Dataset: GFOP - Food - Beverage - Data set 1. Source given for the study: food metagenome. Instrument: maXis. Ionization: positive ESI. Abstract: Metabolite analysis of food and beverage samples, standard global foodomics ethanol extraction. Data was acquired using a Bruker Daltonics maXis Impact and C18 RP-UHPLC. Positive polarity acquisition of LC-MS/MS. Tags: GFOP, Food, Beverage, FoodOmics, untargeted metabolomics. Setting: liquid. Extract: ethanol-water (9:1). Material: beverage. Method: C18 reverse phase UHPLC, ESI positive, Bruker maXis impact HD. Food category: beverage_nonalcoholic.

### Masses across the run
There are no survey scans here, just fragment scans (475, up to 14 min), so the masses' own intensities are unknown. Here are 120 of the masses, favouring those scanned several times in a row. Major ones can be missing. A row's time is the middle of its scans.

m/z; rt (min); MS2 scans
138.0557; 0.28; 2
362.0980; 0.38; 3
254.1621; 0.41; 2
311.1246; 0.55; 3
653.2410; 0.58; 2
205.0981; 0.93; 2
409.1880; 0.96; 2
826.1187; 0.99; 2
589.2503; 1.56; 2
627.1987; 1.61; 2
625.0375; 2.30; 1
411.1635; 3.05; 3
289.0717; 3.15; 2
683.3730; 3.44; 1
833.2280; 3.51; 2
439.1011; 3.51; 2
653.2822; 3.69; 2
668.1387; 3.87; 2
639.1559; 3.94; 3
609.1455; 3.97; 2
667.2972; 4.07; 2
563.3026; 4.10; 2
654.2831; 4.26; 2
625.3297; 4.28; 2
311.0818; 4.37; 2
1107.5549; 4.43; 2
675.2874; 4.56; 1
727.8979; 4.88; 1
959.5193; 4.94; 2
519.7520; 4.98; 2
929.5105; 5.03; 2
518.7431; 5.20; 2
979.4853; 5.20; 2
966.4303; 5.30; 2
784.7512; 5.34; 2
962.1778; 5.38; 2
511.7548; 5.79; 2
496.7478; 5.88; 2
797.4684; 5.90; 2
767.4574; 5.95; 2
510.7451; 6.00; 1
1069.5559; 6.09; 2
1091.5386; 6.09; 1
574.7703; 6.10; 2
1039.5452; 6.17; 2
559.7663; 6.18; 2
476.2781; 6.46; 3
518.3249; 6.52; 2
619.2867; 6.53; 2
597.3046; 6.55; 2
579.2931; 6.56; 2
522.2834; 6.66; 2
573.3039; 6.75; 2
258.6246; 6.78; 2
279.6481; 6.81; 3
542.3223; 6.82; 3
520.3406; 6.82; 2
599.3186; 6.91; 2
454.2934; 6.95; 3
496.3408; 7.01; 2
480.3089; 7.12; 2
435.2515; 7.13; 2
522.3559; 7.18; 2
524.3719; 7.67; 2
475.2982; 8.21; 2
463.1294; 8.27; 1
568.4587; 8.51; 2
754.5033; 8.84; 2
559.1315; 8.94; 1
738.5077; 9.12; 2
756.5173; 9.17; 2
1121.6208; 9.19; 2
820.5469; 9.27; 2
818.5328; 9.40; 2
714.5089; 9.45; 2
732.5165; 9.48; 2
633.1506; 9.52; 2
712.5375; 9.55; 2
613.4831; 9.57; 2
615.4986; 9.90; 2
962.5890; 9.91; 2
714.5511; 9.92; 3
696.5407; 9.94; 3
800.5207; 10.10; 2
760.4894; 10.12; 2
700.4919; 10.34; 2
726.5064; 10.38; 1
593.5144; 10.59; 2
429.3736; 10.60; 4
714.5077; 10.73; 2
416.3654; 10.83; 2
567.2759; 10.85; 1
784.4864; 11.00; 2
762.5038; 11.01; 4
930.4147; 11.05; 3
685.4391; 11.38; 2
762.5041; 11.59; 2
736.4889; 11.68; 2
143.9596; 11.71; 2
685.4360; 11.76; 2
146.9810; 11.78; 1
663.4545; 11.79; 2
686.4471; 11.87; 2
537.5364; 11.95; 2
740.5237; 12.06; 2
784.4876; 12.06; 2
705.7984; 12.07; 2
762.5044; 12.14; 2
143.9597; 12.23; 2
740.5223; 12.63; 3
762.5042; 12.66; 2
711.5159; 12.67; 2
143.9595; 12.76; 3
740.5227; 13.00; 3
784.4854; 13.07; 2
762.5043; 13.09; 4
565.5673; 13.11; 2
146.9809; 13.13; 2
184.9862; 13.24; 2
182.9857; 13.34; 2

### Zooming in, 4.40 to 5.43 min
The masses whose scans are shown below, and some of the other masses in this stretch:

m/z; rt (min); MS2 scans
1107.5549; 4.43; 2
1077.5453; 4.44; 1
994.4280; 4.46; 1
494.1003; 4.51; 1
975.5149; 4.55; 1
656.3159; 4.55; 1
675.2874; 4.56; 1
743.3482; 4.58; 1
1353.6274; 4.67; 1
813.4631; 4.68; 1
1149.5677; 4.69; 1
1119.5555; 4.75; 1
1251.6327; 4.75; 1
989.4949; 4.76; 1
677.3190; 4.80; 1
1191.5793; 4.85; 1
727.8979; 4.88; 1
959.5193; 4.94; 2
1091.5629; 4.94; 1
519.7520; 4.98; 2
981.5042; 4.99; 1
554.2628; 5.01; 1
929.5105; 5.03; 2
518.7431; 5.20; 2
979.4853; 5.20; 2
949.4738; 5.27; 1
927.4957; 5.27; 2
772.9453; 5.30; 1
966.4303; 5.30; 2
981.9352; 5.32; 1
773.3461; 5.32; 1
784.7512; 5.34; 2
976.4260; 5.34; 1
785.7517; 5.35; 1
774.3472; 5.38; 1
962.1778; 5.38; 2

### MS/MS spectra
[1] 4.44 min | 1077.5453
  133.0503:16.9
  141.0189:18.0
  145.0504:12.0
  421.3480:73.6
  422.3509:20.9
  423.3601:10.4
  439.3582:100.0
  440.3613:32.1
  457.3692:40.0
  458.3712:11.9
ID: Tentatively CC1(C)CC2C3=CCC4C5(C)CCC(OC6OC(C(=O)O)C(O)C(O)C6OC6OC(CO)C(O)C(O)C6O)C(C)(CO)C5CCC4(C)C3(C)CCC2(C)C(OC2OCC(O)C(OC3OCC(O)C(O)C3O)C2O)C1O or a related isomer (C52H84O23, [M+H]+).
Fragment ions:
  m/z 457.3692 C30H49O3+
  m/z 439.3582 C30H47O2+
  m/z 421.3480 C30H45O+
  m/z 145.0504 C6H9O4+
  m/z 141.0189 C6H5O4+
  m/z 133.0503 C5H9O4+

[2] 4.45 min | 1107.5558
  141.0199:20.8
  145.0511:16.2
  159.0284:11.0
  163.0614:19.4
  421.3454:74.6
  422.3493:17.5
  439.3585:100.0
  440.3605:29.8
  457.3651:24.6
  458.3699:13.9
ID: Level 3: C53H86O24 | [M+H]+ | CC1(C)CC2C3=CCC4C5(C)CCC(OC6OC(C(=O)O)C(O)C(O)C6OC6OC(CO)C(O)C(O)C6O)C(C)(CO)C5CCC4(C)C3(C)CCC2(C)C(OC2OCC(O)C(OC3OC(CO)C(O)C(O)C3O)C2O)C1O or isomer.
Fragment ions:
  m/z 439.3585 C30H47O2+
  m/z 163.0614 C6H11O5+
  m/z 145.0511 C6H9O4+
  m/z 141.0199 C6H5O4+

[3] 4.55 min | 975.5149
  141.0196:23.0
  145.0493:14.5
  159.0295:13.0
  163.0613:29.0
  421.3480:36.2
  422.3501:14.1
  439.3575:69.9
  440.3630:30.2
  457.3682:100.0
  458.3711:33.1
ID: Likely formula C48H78O20 ([M+H]+, ion C48H79O20+).
Fragment ions:
  m/z 457.3682 C30H49O3+
  m/z 439.3575 C30H47O2+
  m/z 421.3480 C30H45O+
  m/z 163.0613 C6H11O5+
  m/z 159.0295 C6H7O5+
  m/z 145.0493 C6H9O4+
  m/z 141.0196 C6H5O4+

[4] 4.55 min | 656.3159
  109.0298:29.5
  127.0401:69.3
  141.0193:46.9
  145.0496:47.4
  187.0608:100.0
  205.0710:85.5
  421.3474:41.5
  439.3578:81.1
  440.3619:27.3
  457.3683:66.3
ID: Fragments with one fitting formula: 141.0193 C6H5O4+, 127.0401 C6H7O3+, 109.0298 C6H5O2+. Formula: undetermined. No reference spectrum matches.

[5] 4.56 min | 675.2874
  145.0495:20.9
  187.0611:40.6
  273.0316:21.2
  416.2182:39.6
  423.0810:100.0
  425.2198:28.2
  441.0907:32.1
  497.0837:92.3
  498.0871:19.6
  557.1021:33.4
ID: Formula: undetermined. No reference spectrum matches.

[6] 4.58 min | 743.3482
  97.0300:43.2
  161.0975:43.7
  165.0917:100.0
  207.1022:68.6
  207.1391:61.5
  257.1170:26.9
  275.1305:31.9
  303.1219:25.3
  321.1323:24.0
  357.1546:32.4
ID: Best formula C39H44F2N8O5 as [M+H]+; not identified further.
Fragment ions:
  m/z 165.0917 C10H13O2+
  m/z 97.0300 C2H6FO3+

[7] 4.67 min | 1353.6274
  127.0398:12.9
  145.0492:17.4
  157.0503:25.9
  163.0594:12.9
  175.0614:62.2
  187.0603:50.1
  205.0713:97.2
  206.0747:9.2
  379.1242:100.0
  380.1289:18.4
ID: Best ion formula, uncertain: C63H101O31+. This scan alone may not settle the call.
Fragment ions:
  m/z 379.1242 C15H23O11+
  m/z 205.0713 C8H13O6+
  m/z 187.0603 C8H11O5+
  m/z 175.0614 C7H11O5+
  m/z 157.0503 C7H9O4+
  m/z 127.0398 C6H7O3+

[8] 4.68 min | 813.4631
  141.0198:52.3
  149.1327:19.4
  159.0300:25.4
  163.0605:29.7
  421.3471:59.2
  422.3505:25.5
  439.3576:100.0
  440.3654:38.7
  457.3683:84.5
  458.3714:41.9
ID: Tentatively Kudzusaponin SA1, CC1(C)CC2C3=CCC4C5(C)CCC(OC6OC(C(=O)O)C(O)C(O)C6OC6OC(CO)C(O)C(O)C6O)C(C)(CO)C5CCC4(C)C3(C)CCC2(C)C(O)C1O or a related isomer (C42H68O15, [M+H]+).
Fragment ions:
  m/z 457.3683 C30H49O3+
  m/z 440.3654 C30H48O2+•
  m/z 439.3576 C30H47O2+
  m/z 421.3471 C30H45O+
  m/z 163.0605 C6H11O5+
  m/z 159.0300 C6H7O5+
  m/z 149.1327 C11H17+
  m/z 141.0198 C6H5O4+
Candidates for C42H68O15 [M+H]+, with the chance of each:
  Kudzusaponin SA1, CC1(C)CC2C3=CCC4C5(C)CCC(OC6OC(C(=O)O)C(O)C(O)C6OC6OC(CO)C(O)C(O)C6O)C(C)(CO)C5CCC4(C)C3(C)CCC2(C)C(O)C1O: 0.35
  CC1(CO)CCC2(CO)C(O)CC3(C)C(=CCC4C5(C)CCC(OC6OC(C(=O)O)C(O)C(OC7OC(CO)C(O)C(O)C7O)C6O)C(C)(C)C5CCC43C)C2C1: 0.04
  CC1(CO)CC(O)C2(C)CCC3(C)C(=CCC4C5(C)CCC(OC6OC(C(=O)O)C(O)C(O)C6OC6OC(CO)C(O)C(O)C6O)C(C)(CO)C5CCC43C)C2C1: 0.04
  not listed: 0.57

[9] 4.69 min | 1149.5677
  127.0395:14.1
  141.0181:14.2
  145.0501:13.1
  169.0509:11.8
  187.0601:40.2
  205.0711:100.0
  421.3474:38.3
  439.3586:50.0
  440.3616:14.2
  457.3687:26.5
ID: Tentatively CC(=O)OC1C(OC2OC(C)C(O)C(O)C2O)C(C)(C)CC2C3=CCC4C5(C)CCC(OC6OC(C(=O)O)C(O)C(OC7OC(CO)C(O)C7O)C6OC6OC(CO)C(O)C(O)C6O)C(C)(C)C5CCC4(C)C3(C)CC(O)C21CO or a related isomer (C55H88O25, [M+H]+).
Fragment ions:
  m/z 457.3687 C30H49O3+
  m/z 439.3586 C30H47O2+
  m/z 421.3474 C30H45O+
  m/z 205.0711 C8H13O6+
  m/z 187.0601 C8H11O5+
  m/z 169.0509 C8H9O4+
  m/z 145.0501 C6H9O4+
  m/z 141.0181 C6H5O4+
  m/z 127.0395 C6H7O3+

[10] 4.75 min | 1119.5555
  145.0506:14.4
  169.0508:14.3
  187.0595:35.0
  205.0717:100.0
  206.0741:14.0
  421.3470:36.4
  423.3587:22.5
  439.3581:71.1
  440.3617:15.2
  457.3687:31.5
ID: Likely formula C54H86O24 ([M+H]+, ion C54H87O24+).
Fragment ions:
  m/z 457.3687 C30H49O3+
  m/z 439.3581 C30H47O2+
  m/z 421.3470 C30H45O+
  m/z 205.0717 C8H13O6+
  m/z 169.0508 C8H9O4+
  m/z 145.0506 C6H9O4+

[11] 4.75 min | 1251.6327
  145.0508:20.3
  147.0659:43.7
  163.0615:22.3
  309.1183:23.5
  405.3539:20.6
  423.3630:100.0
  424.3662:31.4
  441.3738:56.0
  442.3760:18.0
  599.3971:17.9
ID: Tentatively CC1OC(OC2C(OC3C(OC4C(O)C(C(=O)O)OC(OC5CCC6(C)C(CCC7(C)C6CC=C6C8CC(C)(C)CCC8(CO)C(O)CC67C)C5(C)C)C4OC4OC(CO)C(O)C(O)C4O)OC(CO)C(O)C3O)OC(C)C(O)C2O)C(O)C(O)C1O or a related isomer (C60H98O27, [M+H]+).
Fragment ions:
  m/z 441.3738 C30H49O2+
  m/z 423.3630 C30H47O+
  m/z 405.3539 C30H45+
  m/z 309.1183 C12H21O9+
  m/z 163.0615 C6H11O5+
  m/z 147.0659 C6H11O4+
  m/z 145.0508 C6H9O4+

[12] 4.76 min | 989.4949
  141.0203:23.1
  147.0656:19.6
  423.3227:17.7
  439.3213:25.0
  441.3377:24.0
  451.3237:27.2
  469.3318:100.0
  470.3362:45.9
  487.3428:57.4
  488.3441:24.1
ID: Likely formula C48H76O21 ([M+H]+, ion C48H77O21+).
Fragment ions:
  m/z 487.3428 C30H47O5+
  m/z 469.3318 C30H45O4+
  m/z 451.3237 C30H43O3+
  m/z 441.3377 C29H45O3+
  m/z 439.3213 C29H43O3+
  m/z 147.0656 C6H11O4+

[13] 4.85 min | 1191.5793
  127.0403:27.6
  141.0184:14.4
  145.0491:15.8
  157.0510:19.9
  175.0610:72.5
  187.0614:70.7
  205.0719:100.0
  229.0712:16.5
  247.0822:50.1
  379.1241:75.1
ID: Best ion formula, uncertain: C57H91O26+.
Fragment ions:
  m/z 379.1241 C15H23O11+
  m/z 247.0822 C10H15O7+
  m/z 229.0712 C10H13O6+
  m/z 205.0719 C8H13O6+
  m/z 187.0614 C8H11O5+
  m/z 175.0610 C7H11O5+
  m/z 157.0510 C7H9O4+
  m/z 141.0184 C6H5O4+
  m/z 127.0403 C6H7O3+

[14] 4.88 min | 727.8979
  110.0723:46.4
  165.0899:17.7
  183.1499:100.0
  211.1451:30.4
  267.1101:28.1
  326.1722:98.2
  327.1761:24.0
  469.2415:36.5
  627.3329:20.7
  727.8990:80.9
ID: Formula: undetermined. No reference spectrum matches.

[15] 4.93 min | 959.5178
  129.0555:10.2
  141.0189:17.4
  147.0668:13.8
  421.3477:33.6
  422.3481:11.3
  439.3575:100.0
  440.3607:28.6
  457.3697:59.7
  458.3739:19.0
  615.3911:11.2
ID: Tentatively CC1OC(OC2C(OC3C(OC4CCC5(C)C(CCC6(C)C5CC=C5C7CC(C)(CO)CC(O)C7(C)CCC56C)C4(C)CO)OC(C(=O)O)C(O)C3O)OC(CO)C(O)C2O)C(O)C(O)C1O or a related isomer (C48H78O19, [M+H]+).
Fragment ions:
  m/z 615.3911 C36H55O8+
  m/z 457.3697 C30H49O3+
  m/z 439.3575 C30H47O2+
  m/z 421.3477 C30H45O+
  m/z 147.0668 C6H11O4+
  m/z 141.0189 C6H5O4+
  m/z 129.0555 C6H9O3+
Candidates for C48H78O19 [M+H]+, with the chance of each:
  CC1OC(OC2C(OC3C(OC4CCC5(C)C(CCC6(C)C5CC=C5C7CC(C)(CO)CC(O)C7(C)CCC56C)C4(C)CO)OC(C(=O)O)C(O)C3O)OC(CO)C(O)C2O)C(O)C(O)C1O: 0.26
  soyasaponin A3, CC1OC(OC2C(OC3C(OC4CCC5(C)C(CCC6(C)C5CC=C5C7CC(C)(C)C(O)C(O)C7(C)CCC56C)C4(C)CO)OC(C(=O)O)C(O)C3O)OC(CO)C(O)C2O)C(O)C(O)C1O: 0.11
  CC1OC(OC2C(OC3C(OC4CCC5(C)C(CCC6(C)C5CC=C5C7CC(C)(CO)C(C)C(O)C7(C)CCC56C)C4CO)OC(C(=O)O)C(O)C3O)OC(CO)C(O)C2O)C(O)C(O)C1O: 0.05
  not listed: 0.58

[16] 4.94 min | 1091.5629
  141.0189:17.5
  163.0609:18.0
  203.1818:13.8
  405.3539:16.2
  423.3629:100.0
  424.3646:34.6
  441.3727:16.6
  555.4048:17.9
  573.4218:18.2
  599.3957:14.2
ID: Likely formula C53H86O23 ([M+H]+, ion C53H87O23+).
Fragment ions:
  m/z 441.3727 C30H49O2+
  m/z 423.3629 C30H47O+
  m/z 405.3539 C30H45+
  m/z 163.0609 C6H11O5+
  m/z 141.0189 C6H5O4+
Candidates for C53H86O23 [M+H]+, with the chance of each:
  CC1(C)CC(OC2OCC(O)C(O)C2O)C2(C)CCC3(C)C(=CCC4C5(C)CCC(OC6OC(C(=O)O)C(O)C(O)C6OC6OC(CO)C(O)C(O)C6OC6OC(CO)C(O)C(O)C6O)C(C)(CO)C5CCC43C)C2C1 (in silico): 0.09
  CC1(C)CC2C3=CCC4C5(C)CCC(OC6OC(C(=O)O)C(O)C(O)C6OC6OC(CO)C(O)C(O)C6OC6OC(CO)C(O)C(O)C6O)C(C)(CO)C5CCC4(C)C3(C)CCC2(C)CC1OC1OCC(O)C(O)C1O: 0.08
  not listed: 0.83

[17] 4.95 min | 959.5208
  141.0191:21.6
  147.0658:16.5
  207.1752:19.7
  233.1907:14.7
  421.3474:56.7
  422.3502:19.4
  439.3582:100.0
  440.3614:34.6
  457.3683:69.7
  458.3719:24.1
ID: Tentatively CC1OC(OC2C(OC3C(OC4CCC5(C)C(CCC6(C)C5CC=C5C7CC(C)(CO)CC(O)C7(C)CCC56C)C4(C)CO)OC(C(=O)O)C(O)C3O)OC(CO)C(O)C2O)C(O)C(O)C1O or a related isomer (C48H78O19, [M+H]+).
Fragment ions:
  m/z 457.3683 C30H49O3+
  m/z 439.3582 C30H47O2+
  m/z 421.3474 C30H45O+
  m/z 233.1907 C16H25O+
  m/z 207.1752 C14H23O+
  m/z 147.0658 C6H11O4+
  m/z 141.0191 C6H5O4+
Candidates for C48H78O19 [M+H]+, with the chance of each:
  CC1OC(OC2C(OC3C(OC4CCC5(C)C(CCC6(C)C5CC=C5C7CC(C)(CO)CC(O)C7(C)CCC56C)C4(C)CO)OC(C(=O)O)C(O)C3O)OC(CO)C(O)C2O)C(O)C(O)C1O: 0.26
  soyasaponin A3, CC1OC(OC2C(OC3C(OC4CCC5(C)C(CCC6(C)C5CC=C5C7CC(C)(C)C(O)C(O)C7(C)CCC56C)C4(C)CO)OC(C(=O)O)C(O)C3O)OC(CO)C(O)C2O)C(O)C(O)C1O: 0.11
  CC1OC(OC2C(OC3C(OC4CCC5(C)C(CCC6(C)C5CC=C5C7CC(C)(CO)C(C)C(O)C7(C)CCC56C)C4CO)OC(C(=O)O)C(O)C3O)OC(CO)C(O)C2O)C(O)C(O)C1O: 0.05
  not listed: 0.58

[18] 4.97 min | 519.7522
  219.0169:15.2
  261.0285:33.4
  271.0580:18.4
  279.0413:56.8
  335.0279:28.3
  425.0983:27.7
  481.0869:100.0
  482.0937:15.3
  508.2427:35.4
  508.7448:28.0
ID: Formula: undetermined. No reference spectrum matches.

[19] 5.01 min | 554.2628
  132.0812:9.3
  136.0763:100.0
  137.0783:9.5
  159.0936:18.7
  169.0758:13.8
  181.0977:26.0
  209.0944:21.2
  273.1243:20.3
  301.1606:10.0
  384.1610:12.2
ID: Fragments with one fitting formula: 132.0812 C9H10N+. Formula: undetermined. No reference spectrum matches.

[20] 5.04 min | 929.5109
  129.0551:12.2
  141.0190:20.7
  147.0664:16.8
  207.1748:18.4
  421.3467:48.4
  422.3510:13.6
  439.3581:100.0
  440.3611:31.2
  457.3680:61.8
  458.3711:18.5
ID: Likely formula C47H76O18 ([M+H]+, ion C47H77O18+).
Fragment ions:
  m/z 457.3680 C30H49O3+
  m/z 439.3581 C30H47O2+
  m/z 421.3467 C30H45O+
  m/z 207.1748 C14H23O+
  m/z 147.0664 C6H11O4+
  m/z 141.0190 C6H5O4+
  m/z 129.0551 C6H9O3+
Candidates for C47H76O18 [M+H]+, with the chance of each:
  CC1OC(OC2C(OC3C(OC4CCC5(C)C(CCC6(C)C5CC=C5C7CC(C)(CO)CC(O)C7(C)CCC56C)C4(C)CO)OC(C(=O)O)C(O)C3O)OCC(O)C2O)C(O)C(O)C1O: 0.28
  CC1OC(OC2C(OC3C(OC4CCC5(C)C(CCC6(C)C5CC=C5C7CC(C)(C)C(O)C(O)C7(C)CCC56C)C4(C)CO)OC(C(=O)O)C(O)C3O)OCC(O)C2O)C(O)C(O)C1O: 0.03
  not listed: 0.69

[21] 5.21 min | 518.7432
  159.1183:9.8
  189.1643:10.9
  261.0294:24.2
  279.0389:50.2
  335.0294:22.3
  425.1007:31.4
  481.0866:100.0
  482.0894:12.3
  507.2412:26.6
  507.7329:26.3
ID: Fragments with one fitting formula: 159.1183 C12H15+. Formula: undetermined. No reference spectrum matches.

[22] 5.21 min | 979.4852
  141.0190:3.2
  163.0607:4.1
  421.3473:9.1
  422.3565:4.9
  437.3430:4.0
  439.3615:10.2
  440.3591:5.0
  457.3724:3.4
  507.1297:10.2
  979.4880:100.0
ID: Best ion formula, uncertain: C48H76NaO19+. This ion alone may not settle the call.
Fragment ions:
  m/z 979.4880 C48H76NaO19+ (precursor)
  m/z 457.3724 C30H49O3+
  m/z 439.3615 C30H47O2+
  m/z 422.3565 C30H46O+•
  m/z 163.0607 C6H11O5+
  m/z 141.0190 C6H5O4+

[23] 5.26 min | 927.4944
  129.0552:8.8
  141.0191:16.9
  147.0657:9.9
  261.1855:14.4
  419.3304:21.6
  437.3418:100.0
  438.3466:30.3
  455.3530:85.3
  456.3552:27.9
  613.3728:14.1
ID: Likely formula C47H74O18 ([M+H]+, ion C47H75O18+).
Fragment ions:
  m/z 455.3530 C30H47O3+
  m/z 437.3418 C30H45O2+
  m/z 261.1855 C17H25O2+
  m/z 147.0657 C6H11O4+
  m/z 141.0191 C6H5O4+
  m/z 129.0552 C6H9O3+

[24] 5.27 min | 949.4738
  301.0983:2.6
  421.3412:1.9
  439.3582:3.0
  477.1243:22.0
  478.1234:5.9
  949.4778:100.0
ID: Likely formula C47H74O18 ([M+Na]+, ion C47H74NaO18+). This ion alone may not settle the call.

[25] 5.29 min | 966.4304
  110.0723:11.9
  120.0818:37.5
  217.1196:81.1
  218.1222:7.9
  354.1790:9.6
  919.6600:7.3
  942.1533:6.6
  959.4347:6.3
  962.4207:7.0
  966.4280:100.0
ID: Fragments with one fitting formula: 120.0818 C8H10N+. Formula: undetermined. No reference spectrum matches.

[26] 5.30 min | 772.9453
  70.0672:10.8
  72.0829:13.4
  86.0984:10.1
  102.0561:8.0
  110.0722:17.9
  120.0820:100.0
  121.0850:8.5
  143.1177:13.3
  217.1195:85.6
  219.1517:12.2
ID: Fragments with one fitting formula: 120.0820 C8H10N+, 102.0561 C4H8NO2+. Formula: undetermined. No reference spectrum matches.

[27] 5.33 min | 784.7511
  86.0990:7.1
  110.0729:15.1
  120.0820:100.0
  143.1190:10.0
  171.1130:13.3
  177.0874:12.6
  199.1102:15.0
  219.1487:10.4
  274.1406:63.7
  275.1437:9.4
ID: Fragments with one fitting formula: 143.1190 C7H15N2O+, 120.0820 C8H10N+. Formula: undetermined. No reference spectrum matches.

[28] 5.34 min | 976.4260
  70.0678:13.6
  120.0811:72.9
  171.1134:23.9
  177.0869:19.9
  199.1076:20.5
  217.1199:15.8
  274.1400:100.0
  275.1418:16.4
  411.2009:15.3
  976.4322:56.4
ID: Fragments with one fitting formula: 120.0811 C8H10N+. Formula: undetermined. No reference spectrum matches.

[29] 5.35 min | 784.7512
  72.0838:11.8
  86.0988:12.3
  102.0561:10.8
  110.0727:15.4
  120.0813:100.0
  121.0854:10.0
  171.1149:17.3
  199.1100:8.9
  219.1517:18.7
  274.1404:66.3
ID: Fragments with one fitting formula: 120.0813 C8H10N+, 102.0561 C4H8NO2+. Formula: undetermined. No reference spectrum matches.

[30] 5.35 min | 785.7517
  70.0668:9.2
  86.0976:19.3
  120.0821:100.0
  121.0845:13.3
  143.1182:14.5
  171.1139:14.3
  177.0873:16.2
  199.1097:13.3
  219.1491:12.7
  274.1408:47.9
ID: Fragments with one fitting formula: 171.1139 C8H15N2O2+, 120.0821 C8H10N+, 86.0976 C5H12N+. Formula: undetermined. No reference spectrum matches.

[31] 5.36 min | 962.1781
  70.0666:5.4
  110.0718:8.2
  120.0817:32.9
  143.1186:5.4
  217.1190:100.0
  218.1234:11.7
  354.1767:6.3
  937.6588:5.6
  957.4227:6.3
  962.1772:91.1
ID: Fragments with one fitting formula: 143.1186 C7H15N2O+, 120.0817 C8H10N+, 110.0718 C5H8N3+. Formula: undetermined. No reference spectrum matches.

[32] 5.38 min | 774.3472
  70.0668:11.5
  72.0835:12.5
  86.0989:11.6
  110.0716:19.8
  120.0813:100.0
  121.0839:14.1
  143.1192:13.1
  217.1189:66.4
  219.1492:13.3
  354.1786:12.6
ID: Fragments with one fitting formula: 143.1192 C7H15N2O+, 120.0813 C8H10N+, 110.0716 C5H8N3+. Formula: undetermined. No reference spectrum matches.

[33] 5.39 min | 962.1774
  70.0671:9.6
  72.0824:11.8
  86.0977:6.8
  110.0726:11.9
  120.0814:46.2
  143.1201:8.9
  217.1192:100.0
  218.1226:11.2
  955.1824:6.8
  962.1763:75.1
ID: Fragments with one fitting formula: 120.0814 C8H10N+, 86.0977 C5H12N+. Formula: undetermined. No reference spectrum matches.

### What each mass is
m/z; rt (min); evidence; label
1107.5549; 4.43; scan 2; tentatively CC1(C)CC2C3=CCC4C5(C)CCC(OC6OC(C(=O)O)C(O)C(O)C6OC6OC(CO)C(O)C(O)C6O)C(C)(CO)C5CCC4(C)C3(C)CCC2(C)C(OC2OCC(O)C(OC3OC(CO)C(O)C(O)C3O)C2O)C1O or an isomer, C53H86O24 [M+H]+
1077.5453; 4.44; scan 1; tentatively CC1(C)CC2C3=CCC4C5(C)CCC(OC6OC(C(=O)O)C(O)C(O)C6OC6OC(CO)C(O)C(O)C6O)C(C)(CO)C5CCC4(C)C3(C)CCC2(C)C(OC2OCC(O)C(OC3OCC(O)C(O)C3O)C2O)C1O or an isomer, C52H84O23 [M+H]+
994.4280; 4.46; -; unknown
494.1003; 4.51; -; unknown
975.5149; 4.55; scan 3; probably C48H78O20 [M+H]+
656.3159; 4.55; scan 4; unknown
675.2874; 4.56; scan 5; unknown
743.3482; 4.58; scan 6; probably C39H44F2N8O5 [M+H]+
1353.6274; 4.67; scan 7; tentatively C63H101O31+
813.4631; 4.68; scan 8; tentatively Kudzusaponin SA1 or an isomer, C42H68O15 [M+H]+
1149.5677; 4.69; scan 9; tentatively CC(=O)OC1C(OC2OC(C)C(O)C(O)C2O)C(C)(C)CC2C3=CCC4C5(C)CCC(OC6OC(C(=O)O)C(O)C(OC7OC(CO)C(O)C7O)C6OC6OC(CO)C(O)C(O)C6O)C(C)(C)C5CCC4(C)C3(C)CC(O)C21CO or an isomer, C55H88O25 [M+H]+
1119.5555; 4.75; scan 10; probably C54H86O24 [M+H]+
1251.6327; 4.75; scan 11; tentatively CC1OC(OC2C(OC3C(OC4C(O)C(C(=O)O)OC(OC5CCC6(C)C(CCC7(C)C6CC=C6C8CC(C)(C)CCC8(CO)C(O)CC67C)C5(C)C)C4OC4OC(CO)C(O)C(O)C4O)OC(CO)C(O)C3O)OC(C)C(O)C2O)C(O)C(O)C1O or an isomer, C60H98O27 [M+H]+
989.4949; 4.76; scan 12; probably C48H76O21 [M+H]+
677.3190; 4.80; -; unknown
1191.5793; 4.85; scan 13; tentatively C57H91O26+
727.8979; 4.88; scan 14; unknown
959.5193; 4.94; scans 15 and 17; tentatively CC1OC(OC2C(OC3C(OC4CCC5(C)C(CCC6(C)C5CC=C5C7CC(C)(CO)CC(O)C7(C)CCC56C)C4(C)CO)OC(C(=O)O)C(O)C3O)OC(CO)C(O)C2O)C(O)C(O)C1O or an isomer, C48H78O19 [M+H]+
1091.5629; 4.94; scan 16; probably C53H86O23 [M+H]+
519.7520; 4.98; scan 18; unknown
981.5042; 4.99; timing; probably [M+Na]+ of the molecule that gives 959.5193 (C48H78O19)
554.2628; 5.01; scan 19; unknown
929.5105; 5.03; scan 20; probably C47H76O18 [M+H]+
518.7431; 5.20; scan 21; unknown
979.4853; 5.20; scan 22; tentatively C48H76NaO19+
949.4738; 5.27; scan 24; probably C47H74O18 [M+Na]+
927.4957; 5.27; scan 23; probably C47H74O18 [M+H]+
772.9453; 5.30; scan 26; unknown
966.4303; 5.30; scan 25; unknown
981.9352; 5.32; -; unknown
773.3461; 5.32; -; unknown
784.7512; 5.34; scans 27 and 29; unknown
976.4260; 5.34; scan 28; unknown
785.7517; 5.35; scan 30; unknown
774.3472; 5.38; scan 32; unknown
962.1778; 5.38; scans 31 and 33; unknown

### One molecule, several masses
- At 4.94 min, 2 masses probably come from one molecule, tentatively CC1OC(OC2C(OC3C(OC4CCC5(C)C(CCC6(C)C5CC=C5C7CC(C)(CO)CC(O)C7(C)CCC56C)C4(C)CO)OC(C(=O)O)C(O)C3O)OC(CO)C(O)C2O)C(O)C(O)C1O or an isomer (C48H78O19): 959.5193 [M+H]+ and 981.5042 [M+Na]+.